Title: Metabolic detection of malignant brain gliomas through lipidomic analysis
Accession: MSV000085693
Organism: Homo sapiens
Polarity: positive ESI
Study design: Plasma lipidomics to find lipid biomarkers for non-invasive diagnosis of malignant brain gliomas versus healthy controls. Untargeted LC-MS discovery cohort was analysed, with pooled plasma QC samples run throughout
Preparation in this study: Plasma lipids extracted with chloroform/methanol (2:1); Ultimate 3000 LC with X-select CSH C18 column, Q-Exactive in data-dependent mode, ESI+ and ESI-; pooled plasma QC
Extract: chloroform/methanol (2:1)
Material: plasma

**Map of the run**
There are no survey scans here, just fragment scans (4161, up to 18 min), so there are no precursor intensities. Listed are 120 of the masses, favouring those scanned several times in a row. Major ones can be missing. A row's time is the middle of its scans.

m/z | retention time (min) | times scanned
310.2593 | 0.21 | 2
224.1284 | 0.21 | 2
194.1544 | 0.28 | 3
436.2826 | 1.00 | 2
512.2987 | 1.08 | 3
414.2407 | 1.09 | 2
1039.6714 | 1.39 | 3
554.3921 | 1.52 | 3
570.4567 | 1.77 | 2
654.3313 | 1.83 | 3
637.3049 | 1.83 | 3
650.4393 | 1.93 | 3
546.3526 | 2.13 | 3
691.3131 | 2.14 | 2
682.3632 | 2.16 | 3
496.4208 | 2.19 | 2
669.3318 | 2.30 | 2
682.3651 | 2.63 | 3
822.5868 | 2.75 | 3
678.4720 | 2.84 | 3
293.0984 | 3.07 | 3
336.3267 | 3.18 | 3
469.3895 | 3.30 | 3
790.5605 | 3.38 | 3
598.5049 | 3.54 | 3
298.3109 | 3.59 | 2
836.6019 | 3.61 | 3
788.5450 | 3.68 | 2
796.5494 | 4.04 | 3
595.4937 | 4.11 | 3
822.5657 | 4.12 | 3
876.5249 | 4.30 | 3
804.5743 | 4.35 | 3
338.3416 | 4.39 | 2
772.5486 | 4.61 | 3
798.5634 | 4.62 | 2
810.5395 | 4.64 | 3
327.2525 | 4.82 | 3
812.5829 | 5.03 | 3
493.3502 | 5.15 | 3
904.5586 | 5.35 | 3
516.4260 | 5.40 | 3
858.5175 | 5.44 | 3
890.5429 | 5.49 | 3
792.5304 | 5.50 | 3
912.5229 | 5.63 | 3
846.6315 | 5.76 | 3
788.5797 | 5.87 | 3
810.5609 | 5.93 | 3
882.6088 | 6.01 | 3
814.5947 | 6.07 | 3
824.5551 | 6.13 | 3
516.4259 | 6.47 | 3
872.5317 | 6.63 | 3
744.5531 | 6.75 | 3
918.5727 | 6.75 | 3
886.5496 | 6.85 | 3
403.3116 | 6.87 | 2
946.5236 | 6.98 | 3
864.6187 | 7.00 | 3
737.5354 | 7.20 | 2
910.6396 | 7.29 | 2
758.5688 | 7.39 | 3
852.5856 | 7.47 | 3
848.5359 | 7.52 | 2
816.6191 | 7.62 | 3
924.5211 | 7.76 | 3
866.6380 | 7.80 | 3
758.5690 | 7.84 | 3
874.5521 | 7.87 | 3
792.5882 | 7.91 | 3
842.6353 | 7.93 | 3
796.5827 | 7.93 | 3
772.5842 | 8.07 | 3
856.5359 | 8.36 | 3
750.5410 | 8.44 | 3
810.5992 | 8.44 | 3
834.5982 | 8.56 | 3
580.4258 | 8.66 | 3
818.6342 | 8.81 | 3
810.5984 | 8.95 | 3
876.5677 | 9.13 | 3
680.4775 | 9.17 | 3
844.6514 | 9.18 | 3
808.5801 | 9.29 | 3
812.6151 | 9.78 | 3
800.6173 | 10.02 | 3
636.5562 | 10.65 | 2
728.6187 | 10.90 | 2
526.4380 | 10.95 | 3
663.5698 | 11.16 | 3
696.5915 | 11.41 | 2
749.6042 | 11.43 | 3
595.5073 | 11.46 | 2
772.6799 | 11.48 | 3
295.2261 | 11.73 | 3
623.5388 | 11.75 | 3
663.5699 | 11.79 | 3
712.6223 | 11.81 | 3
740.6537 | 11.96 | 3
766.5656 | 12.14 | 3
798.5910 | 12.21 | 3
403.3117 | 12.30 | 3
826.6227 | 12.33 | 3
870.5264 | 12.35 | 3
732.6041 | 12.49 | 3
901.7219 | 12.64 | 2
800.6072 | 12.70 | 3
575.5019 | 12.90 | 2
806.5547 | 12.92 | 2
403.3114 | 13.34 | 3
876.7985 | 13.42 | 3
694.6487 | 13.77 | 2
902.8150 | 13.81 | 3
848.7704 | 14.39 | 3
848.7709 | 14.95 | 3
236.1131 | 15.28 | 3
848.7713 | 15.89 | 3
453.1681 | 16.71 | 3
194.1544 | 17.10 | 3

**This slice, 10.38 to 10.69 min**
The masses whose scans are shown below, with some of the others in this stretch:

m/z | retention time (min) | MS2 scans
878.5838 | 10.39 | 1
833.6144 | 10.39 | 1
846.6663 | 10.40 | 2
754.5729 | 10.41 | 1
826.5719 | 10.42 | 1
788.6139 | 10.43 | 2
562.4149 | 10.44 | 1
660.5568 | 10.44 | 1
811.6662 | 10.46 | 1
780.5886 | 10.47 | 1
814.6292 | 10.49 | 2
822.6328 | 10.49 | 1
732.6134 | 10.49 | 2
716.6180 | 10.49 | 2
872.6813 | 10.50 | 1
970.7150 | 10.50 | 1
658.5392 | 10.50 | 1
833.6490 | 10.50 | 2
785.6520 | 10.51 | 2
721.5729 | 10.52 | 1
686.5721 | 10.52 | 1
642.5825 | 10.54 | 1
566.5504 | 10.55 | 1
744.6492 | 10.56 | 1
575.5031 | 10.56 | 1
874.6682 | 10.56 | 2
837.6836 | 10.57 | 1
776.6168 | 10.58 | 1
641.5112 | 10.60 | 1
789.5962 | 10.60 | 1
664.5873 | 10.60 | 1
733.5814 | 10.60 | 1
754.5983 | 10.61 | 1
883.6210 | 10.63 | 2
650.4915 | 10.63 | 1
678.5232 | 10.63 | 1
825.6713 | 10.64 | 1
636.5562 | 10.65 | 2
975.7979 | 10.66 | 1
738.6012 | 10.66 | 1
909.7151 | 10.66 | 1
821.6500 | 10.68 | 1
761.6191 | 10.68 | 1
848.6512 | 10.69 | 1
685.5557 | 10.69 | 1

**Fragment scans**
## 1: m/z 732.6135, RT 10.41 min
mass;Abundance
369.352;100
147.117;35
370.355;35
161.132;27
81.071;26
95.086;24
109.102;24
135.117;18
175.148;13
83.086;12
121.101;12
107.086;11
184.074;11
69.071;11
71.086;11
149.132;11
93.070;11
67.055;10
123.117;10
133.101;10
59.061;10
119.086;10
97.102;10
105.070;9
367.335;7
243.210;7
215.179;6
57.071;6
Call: Tentatively the lipid CE 18:1;O4 (C45H78O6, [M+NH4]+).
Annotated peaks:
- 57.071 = C4H9+
- 67.055 = C5H7+
- 69.071 = C5H9+
- 71.086 = C5H11+
- 81.071 = C6H9+
- 83.086 = C6H11+
- 93.070 = C7H9+
- 95.086 = C7H11+
- 97.102 = C7H13+
- 105.070 = C8H9+
- 107.086 = C8H11+
- 109.102 = C8H13+
- 119.086 = C9H11+
- 121.101 = C9H13+
- 123.117 = C9H15+
- 133.101 = C10H13+
- 135.117 = C10H15+
- 147.117 = C11H15+
- 149.132 = C11H17+
- 161.132 = C12H17+
- 175.148 = C13H19+
- 215.179 = C16H23+
- 243.210 = C18H27+
- 367.335 = C27H43+
- 369.352 = C27H45+

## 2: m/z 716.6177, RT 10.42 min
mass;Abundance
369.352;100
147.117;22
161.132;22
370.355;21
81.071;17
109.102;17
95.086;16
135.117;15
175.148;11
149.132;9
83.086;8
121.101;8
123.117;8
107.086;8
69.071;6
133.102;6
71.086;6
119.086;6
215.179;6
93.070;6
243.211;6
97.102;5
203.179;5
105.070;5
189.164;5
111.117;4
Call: Tentative formulas, best first: C45H82NO5+ 0.68. Top candidate: [M+NH4]+ of C45H78O5. If C45H82NO5+: assigned product ions: 369.352 C27H45+, 243.211 C18H27+, 215.179 C16H23+, 203.179 C15H23+, 189.164 C14H21+, 175.148 C13H19+, 161.132 C12H17+, 149.132 C11H17+, 147.117 C11H15+, 135.117 C10H15+, 133.102 C10H13+, 123.117 C9H15+, 121.101 C9H13+, 119.086 C9H11+, 111.117 C8H15+, 109.102 C8H13+, 107.086 C8H11+, 105.070 C8H9+, 97.102 C7H13+, 95.086 C7H11+, 93.070 C7H9+, 83.086 C6H11+, 81.071 C6H9+, 71.086 C5H11+, 69.071 C5H9+.

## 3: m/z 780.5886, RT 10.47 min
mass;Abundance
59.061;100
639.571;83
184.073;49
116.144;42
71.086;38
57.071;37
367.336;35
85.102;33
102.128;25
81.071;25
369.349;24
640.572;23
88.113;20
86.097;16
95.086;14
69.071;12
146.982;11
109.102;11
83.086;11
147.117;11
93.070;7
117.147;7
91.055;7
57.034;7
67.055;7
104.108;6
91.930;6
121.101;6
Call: Best ion formula, uncertain: C45H83NO7P+. Class: Glycerophospholipids.
Annotated peaks:
- 57.034 = C3H5O+
- 57.071 = C4H9+
- 67.055 = C5H7+
- 69.071 = C5H9+
- 71.086 = C5H11+
- 81.071 = C6H9+
- 83.086 = C6H11+
- 85.102 = C6H13+
- 86.097 = C5H12N+
- 88.113 = C5H14N+
- 91.055 = C7H7+
- 93.070 = C7H9+
- 95.086 = C7H11+
- 102.128 = C6H16N+
- 104.108 = C5H14NO+
- 109.102 = C8H13+
- 116.144 = C7H18N+
- 121.101 = C9H13+
- 147.117 = C11H15+
- 367.336 = C27H43+
- 639.571 = C43H75O3+

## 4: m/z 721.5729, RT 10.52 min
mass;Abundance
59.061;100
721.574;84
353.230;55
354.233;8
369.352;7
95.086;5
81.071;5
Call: Fragments with one fitting formula: 95.086 C7H11+, 59.061 C2H7N2+. Tentative formulas, best first: C42H77N2O7+ 0.16.

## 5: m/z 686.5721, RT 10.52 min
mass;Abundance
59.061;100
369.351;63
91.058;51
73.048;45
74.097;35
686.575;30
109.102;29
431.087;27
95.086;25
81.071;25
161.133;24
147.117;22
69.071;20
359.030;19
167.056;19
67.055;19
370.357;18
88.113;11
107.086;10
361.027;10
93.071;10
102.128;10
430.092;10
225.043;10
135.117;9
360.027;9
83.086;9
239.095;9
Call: Best ion formula, uncertain: C43H76NO5+.

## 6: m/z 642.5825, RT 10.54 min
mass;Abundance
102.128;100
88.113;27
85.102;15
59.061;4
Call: Best ion formula, uncertain: C42H76NO3+.
Annotated peaks:
- 85.102 = C6H13+

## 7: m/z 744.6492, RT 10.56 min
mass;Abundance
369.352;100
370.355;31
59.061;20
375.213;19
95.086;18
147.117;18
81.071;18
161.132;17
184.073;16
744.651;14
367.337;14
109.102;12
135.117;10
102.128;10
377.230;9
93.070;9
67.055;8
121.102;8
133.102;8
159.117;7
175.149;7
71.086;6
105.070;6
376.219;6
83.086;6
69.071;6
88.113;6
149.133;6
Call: Likely formula C47H82O5 ([M+NH4]+, ion C47H86NO5+).
Annotated peaks:
- 67.055 = C5H7+
- 69.071 = C5H9+
- 71.086 = C5H11+
- 81.071 = C6H9+
- 83.086 = C6H11+
- 93.070 = C7H9+
- 95.086 = C7H11+
- 105.070 = C8H9+
- 109.102 = C8H13+
- 121.102 = C9H13+
- 133.102 = C10H13+
- 135.117 = C10H15+
- 147.117 = C11H15+
- 149.133 = C11H17+
- 159.117 = C12H15+
- 161.132 = C12H17+
- 175.149 = C13H19+
- 367.337 = C27H43+
- 369.352 = C27H45+
- 744.651 = C47H86NO5+ precursor

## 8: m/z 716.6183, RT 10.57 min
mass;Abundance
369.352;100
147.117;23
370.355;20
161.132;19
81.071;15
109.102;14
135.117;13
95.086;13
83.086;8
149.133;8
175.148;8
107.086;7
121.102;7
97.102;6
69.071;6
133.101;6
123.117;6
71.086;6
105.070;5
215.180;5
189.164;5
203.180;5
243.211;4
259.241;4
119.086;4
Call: Best ion formula, uncertain: C43H83NNaO5+. Another ion of the same compound would help confirm this.
Annotated peaks:
- 69.071 = C5H9+
- 71.086 = C5H11+
- 81.071 = C6H9+
- 83.086 = C6H11+
- 95.086 = C7H11+
- 97.102 = C7H13+
- 105.070 = C8H9+
- 107.086 = C8H11+
- 109.102 = C8H13+
- 119.086 = C9H11+
- 121.102 = C9H13+
- 123.117 = C9H15+
- 133.101 = C10H13+
- 135.117 = C10H15+
- 147.117 = C11H15+
- 149.133 = C11H17+
- 161.132 = C12H17+
- 175.148 = C13H19+
- 189.164 = C14H21+
- 203.180 = C15H23+
- 215.180 = C16H23+

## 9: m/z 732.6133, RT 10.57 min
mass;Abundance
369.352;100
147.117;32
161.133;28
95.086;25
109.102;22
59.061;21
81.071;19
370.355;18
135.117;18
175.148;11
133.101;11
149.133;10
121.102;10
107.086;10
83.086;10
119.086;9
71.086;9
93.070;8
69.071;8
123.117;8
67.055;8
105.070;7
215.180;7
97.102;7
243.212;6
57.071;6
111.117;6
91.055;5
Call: Tentatively the lipid CE 18:1;O4 (C45H78O6, [M+NH4]+).
Annotated peaks:
- 57.071 = C4H9+
- 67.055 = C5H7+
- 69.071 = C5H9+
- 71.086 = C5H11+
- 81.071 = C6H9+
- 83.086 = C6H11+
- 91.055 = C7H7+
- 93.070 = C7H9+
- 95.086 = C7H11+
- 97.102 = C7H13+
- 105.070 = C8H9+
- 107.086 = C8H11+
- 109.102 = C8H13+
- 111.117 = C8H15+
- 119.086 = C9H11+
- 121.102 = C9H13+
- 123.117 = C9H15+
- 133.101 = C10H13+
- 135.117 = C10H15+
- 147.117 = C11H15+
- 149.133 = C11H17+
- 161.133 = C12H17+
- 175.148 = C13H19+
- 215.180 = C16H23+
- 243.212 = C18H27+
- 369.352 = C27H45+

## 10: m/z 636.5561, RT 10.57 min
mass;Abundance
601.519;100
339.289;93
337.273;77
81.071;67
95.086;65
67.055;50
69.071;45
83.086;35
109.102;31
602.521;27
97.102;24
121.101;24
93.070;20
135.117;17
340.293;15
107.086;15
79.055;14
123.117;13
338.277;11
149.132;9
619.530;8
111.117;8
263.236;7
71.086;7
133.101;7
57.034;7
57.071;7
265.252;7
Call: Fragments are those of a diacylglycerol. Mass fits DG 18:1_18:2, C39H70O5, as [M+NH4]+.
Annotated peaks:
- 57.034 = C3H5O+
- 57.071 = C4H9+
- 67.055 = C5H7+
- 69.071 = C5H9+
- 71.086 = C5H11+
- 79.055 = C6H7+
- 81.071 = C6H9+
- 83.086 = C6H11+
- 93.070 = C7H9+
- 95.086 = C7H11+
- 97.102 = C7H13+
- 107.086 = C8H11+
- 109.102 = C8H13+
- 111.117 = C8H15+
- 121.101 = C9H13+
- 123.117 = C9H15+
- 133.101 = C10H13+
- 135.117 = C10H15+
- 149.132 = C11H17+
- 263.236 = C18H31O+
- 265.252 = C18H33O+
- 337.273 = C21H37O3+
- 339.289 = C21H39O3+
- 601.519 = C39H69O4+ (loss of H2O + NH3)
- 619.530 = C39H71O5+ (loss of NH3)

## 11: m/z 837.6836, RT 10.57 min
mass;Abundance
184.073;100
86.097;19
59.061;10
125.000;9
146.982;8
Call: Fragments with one fitting formula: 86.097 C5H12N+, 59.061 C2H7N2+.

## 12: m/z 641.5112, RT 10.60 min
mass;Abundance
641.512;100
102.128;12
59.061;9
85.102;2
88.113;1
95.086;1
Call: Comes out with scan 10, and together they fit one molecule, C39H70O5, as [M+NH4]+ there and [M+Na]+ here. That would make the ion C39H70NaO5+.

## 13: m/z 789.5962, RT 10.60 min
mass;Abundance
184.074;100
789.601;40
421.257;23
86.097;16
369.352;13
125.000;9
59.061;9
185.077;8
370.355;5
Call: Fragments with one fitting formula: 86.097 C5H12N+, 59.061 C2H7N2+.

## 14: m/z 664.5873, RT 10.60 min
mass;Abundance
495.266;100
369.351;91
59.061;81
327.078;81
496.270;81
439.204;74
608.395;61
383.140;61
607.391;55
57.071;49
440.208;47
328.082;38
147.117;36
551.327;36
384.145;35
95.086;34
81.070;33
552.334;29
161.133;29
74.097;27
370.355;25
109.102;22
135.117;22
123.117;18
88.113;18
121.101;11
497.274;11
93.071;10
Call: Best ion formula, uncertain: C41H78NO5+. This spectrum alone may not be enough to confirm it. Some main peaks are unassigned, so the spectrum may be mixed.

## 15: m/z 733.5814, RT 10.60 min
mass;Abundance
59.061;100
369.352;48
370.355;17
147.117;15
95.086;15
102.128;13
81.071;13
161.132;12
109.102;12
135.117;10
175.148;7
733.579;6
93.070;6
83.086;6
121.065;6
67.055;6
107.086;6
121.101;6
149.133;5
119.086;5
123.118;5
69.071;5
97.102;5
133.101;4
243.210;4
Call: Fragments with one fitting formula: 149.133 C11H17+, 135.117 C10H15+, 123.118 C9H15+, 121.101 C9H13+, 119.086 C9H11+, 109.102 C8H13+, 107.086 C8H11+, 102.128 C6H16N+, 95.086 C7H11+, 93.070 C7H9+, 83.086 C6H11+, 81.071 C6H9+, 67.055 C5H7+, 59.061 C2H7N2+. Tentative formulas, best first: C40H82N2O7P+ 0.16.

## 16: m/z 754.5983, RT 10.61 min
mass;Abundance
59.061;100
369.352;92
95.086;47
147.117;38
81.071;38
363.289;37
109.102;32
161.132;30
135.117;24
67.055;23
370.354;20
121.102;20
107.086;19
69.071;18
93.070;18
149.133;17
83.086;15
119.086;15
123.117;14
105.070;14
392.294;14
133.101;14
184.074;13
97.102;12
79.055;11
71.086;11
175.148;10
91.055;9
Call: Fragments with one fitting formula: 149.133 C11H17+, 147.117 C11H15+, 135.117 C10H15+, 133.101 C10H13+, 123.117 C9H15+, 121.102 C9H13+, 119.086 C9H11+, 109.102 C8H13+, 107.086 C8H11+, 105.070 C8H9+, 97.102 C7H13+, 95.086 C7H11+, 93.070 C7H9+, 91.055 C7H7+, 83.086 C6H11+, 81.071 C6H9+, 79.055 C6H7+, 71.086 C5H11+, 69.071 C5H9+, 67.055 C5H7+, 59.061 C2H7N2+.

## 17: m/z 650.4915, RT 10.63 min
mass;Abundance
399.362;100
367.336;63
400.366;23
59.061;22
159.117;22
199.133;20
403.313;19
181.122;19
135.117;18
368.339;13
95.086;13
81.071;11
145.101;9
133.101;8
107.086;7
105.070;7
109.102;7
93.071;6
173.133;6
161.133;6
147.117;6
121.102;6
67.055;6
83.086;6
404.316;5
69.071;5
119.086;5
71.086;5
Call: Fragments with one fitting formula: 161.133 C12H17+, 147.117 C11H15+, 145.101 C11H13+, 135.117 C10H15+, 133.101 C10H13+, 121.102 C9H13+, 109.102 C8H13+, 107.086 C8H11+, 105.070 C8H9+, 95.086 C7H11+, 93.071 C7H9+, 83.086 C6H11+, 81.071 C6H9+, 67.055 C5H7+, 59.061 C2H7N2+.

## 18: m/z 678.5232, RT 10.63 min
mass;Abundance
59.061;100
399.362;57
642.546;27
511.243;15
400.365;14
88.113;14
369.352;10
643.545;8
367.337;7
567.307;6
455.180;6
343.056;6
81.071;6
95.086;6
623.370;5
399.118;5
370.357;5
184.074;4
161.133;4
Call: Fragments with one fitting formula: 95.086 C7H11+, 88.113 C5H14N+, 81.071 C6H9+, 59.061 C2H7N2+.

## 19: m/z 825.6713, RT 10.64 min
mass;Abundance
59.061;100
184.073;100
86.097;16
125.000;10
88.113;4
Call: Fragments with one fitting formula: 86.097 C5H12N+, 59.061 C2H7N2+.

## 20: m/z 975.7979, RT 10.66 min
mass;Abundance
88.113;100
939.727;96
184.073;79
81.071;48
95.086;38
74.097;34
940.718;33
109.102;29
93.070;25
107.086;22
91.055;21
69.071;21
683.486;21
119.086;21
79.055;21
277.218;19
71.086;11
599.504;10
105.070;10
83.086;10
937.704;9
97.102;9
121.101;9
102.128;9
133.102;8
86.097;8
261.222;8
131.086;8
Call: Fragments with one fitting formula: 133.102 C10H13+, 131.086 C10H11+, 121.101 C9H13+, 119.086 C9H11+, 109.102 C8H13+, 107.086 C8H11+, 105.070 C8H9+, 102.128 C6H16N+, 97.102 C7H13+, 95.086 C7H11+, 93.070 C7H9+, 91.055 C7H7+, 88.113 C5H14N+, 86.097 C5H12N+, 83.086 C6H11+, 81.071 C6H9+, 79.055 C6H7+, 74.097 C4H12N+, 71.086 C5H11+, 69.071 C5H9+.

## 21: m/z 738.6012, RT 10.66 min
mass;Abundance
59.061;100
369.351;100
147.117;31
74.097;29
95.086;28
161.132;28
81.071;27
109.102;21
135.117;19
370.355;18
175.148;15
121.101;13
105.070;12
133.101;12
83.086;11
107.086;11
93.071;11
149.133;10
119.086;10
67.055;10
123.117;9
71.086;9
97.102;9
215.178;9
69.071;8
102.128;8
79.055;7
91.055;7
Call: Ion formula C47H80NO5+; adduct and structure open. Class: Steroids and steroid derivatives.
Annotated peaks:
- 67.055 = C5H7+
- 69.071 = C5H9+
- 71.086 = C5H11+
- 79.055 = C6H7+
- 81.071 = C6H9+
- 83.086 = C6H11+
- 91.055 = C7H7+
- 93.071 = C7H9+
- 95.086 = C7H11+
- 97.102 = C7H13+
- 105.070 = C8H9+
- 107.086 = C8H11+
- 109.102 = C8H13+
- 119.086 = C9H11+
- 121.101 = C9H13+
- 123.117 = C9H15+
- 133.101 = C10H13+
- 135.117 = C10H15+
- 147.117 = C11H15+
- 149.133 = C11H17+
- 161.132 = C12H17+
- 175.148 = C13H19+
- 369.351 = C27H45+

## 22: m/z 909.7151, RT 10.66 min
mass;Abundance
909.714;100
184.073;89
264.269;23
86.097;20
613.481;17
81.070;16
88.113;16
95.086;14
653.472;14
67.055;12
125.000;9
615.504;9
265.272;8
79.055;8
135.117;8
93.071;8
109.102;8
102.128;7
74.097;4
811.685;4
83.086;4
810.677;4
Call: Fragments with one fitting formula: 135.117 C10H15+, 109.102 C8H13+, 102.128 C6H16N+, 95.086 C7H11+, 93.071 C7H9+, 88.113 C5H14N+, 86.097 C5H12N+, 81.070 C6H9+, 79.055 C6H7+, 67.055 C5H7+.

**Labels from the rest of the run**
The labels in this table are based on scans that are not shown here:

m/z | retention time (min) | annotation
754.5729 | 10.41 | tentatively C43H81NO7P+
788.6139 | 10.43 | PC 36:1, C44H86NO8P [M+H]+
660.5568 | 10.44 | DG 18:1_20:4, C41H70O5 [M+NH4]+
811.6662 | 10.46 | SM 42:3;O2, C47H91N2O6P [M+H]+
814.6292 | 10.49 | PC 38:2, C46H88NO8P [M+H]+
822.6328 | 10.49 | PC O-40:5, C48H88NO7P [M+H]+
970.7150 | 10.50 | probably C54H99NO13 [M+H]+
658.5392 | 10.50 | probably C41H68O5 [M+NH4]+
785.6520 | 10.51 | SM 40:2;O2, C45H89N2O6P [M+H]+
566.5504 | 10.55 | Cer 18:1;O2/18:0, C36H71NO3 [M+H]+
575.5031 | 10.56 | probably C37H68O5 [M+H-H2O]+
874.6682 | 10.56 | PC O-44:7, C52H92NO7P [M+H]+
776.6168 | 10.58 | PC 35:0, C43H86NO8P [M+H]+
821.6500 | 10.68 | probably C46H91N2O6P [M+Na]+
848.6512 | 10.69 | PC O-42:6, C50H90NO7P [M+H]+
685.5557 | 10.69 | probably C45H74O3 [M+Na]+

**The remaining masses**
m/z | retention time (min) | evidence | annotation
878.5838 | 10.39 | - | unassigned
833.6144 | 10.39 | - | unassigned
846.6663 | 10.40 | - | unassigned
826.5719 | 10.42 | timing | probably [M+K]+ of the molecule that gives 788.6139 (PC 36:1)
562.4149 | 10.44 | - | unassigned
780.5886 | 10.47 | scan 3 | tentatively C45H83NO7P+
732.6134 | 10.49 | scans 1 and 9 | tentatively CE 18:1;O4, C45H78O6 [M+NH4]+
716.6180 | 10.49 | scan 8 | tentatively C43H83NNaO5+
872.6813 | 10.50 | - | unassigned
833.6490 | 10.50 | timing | probably [M+Na]+ of the molecule that gives 811.6662 (SM 42:3;O2)
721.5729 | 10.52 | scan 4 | unassigned
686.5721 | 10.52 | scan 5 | tentatively C43H76NO5+
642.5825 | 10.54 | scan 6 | tentatively C42H76NO3+
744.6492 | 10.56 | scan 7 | probably C47H82O5 [M+NH4]+
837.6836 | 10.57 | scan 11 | unassigned
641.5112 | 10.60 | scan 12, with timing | probably [M+Na]+ of the molecule that gives 636.5562 (DG 18:1_18:2)
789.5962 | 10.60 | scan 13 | unassigned
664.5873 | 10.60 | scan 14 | tentatively C41H78NO5+ (the spectrum may be mixed)
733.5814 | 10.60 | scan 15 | unassigned
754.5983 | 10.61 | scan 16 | unassigned
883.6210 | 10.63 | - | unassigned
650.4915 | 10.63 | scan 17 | unassigned
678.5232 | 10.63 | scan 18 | unassigned
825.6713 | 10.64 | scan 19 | unassigned
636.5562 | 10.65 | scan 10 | DG 18:1_18:2, C39H70O5 [M+NH4]+
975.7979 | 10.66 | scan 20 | unassigned
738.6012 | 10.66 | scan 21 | C47H80NO5+
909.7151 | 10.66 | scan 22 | unassigned
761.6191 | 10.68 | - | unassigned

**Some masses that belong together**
- At 10.43 min, 2 masses probably come from one molecule, PC 36:1 (C44H86NO8P): 788.6139 [M+H]+ and 826.5719 [M+K]+.
- At 10.46 min, 2 masses probably come from one molecule, SM 42:3;O2 (C47H91N2O6P): 811.6662 [M+H]+ and 833.6490 [M+Na]+.
- At 10.65 min, 2 masses probably come from one molecule, DG 18:1_18:2 (C39H70O5): 636.5562 [M+NH4]+ and 641.5112 [M+Na]+.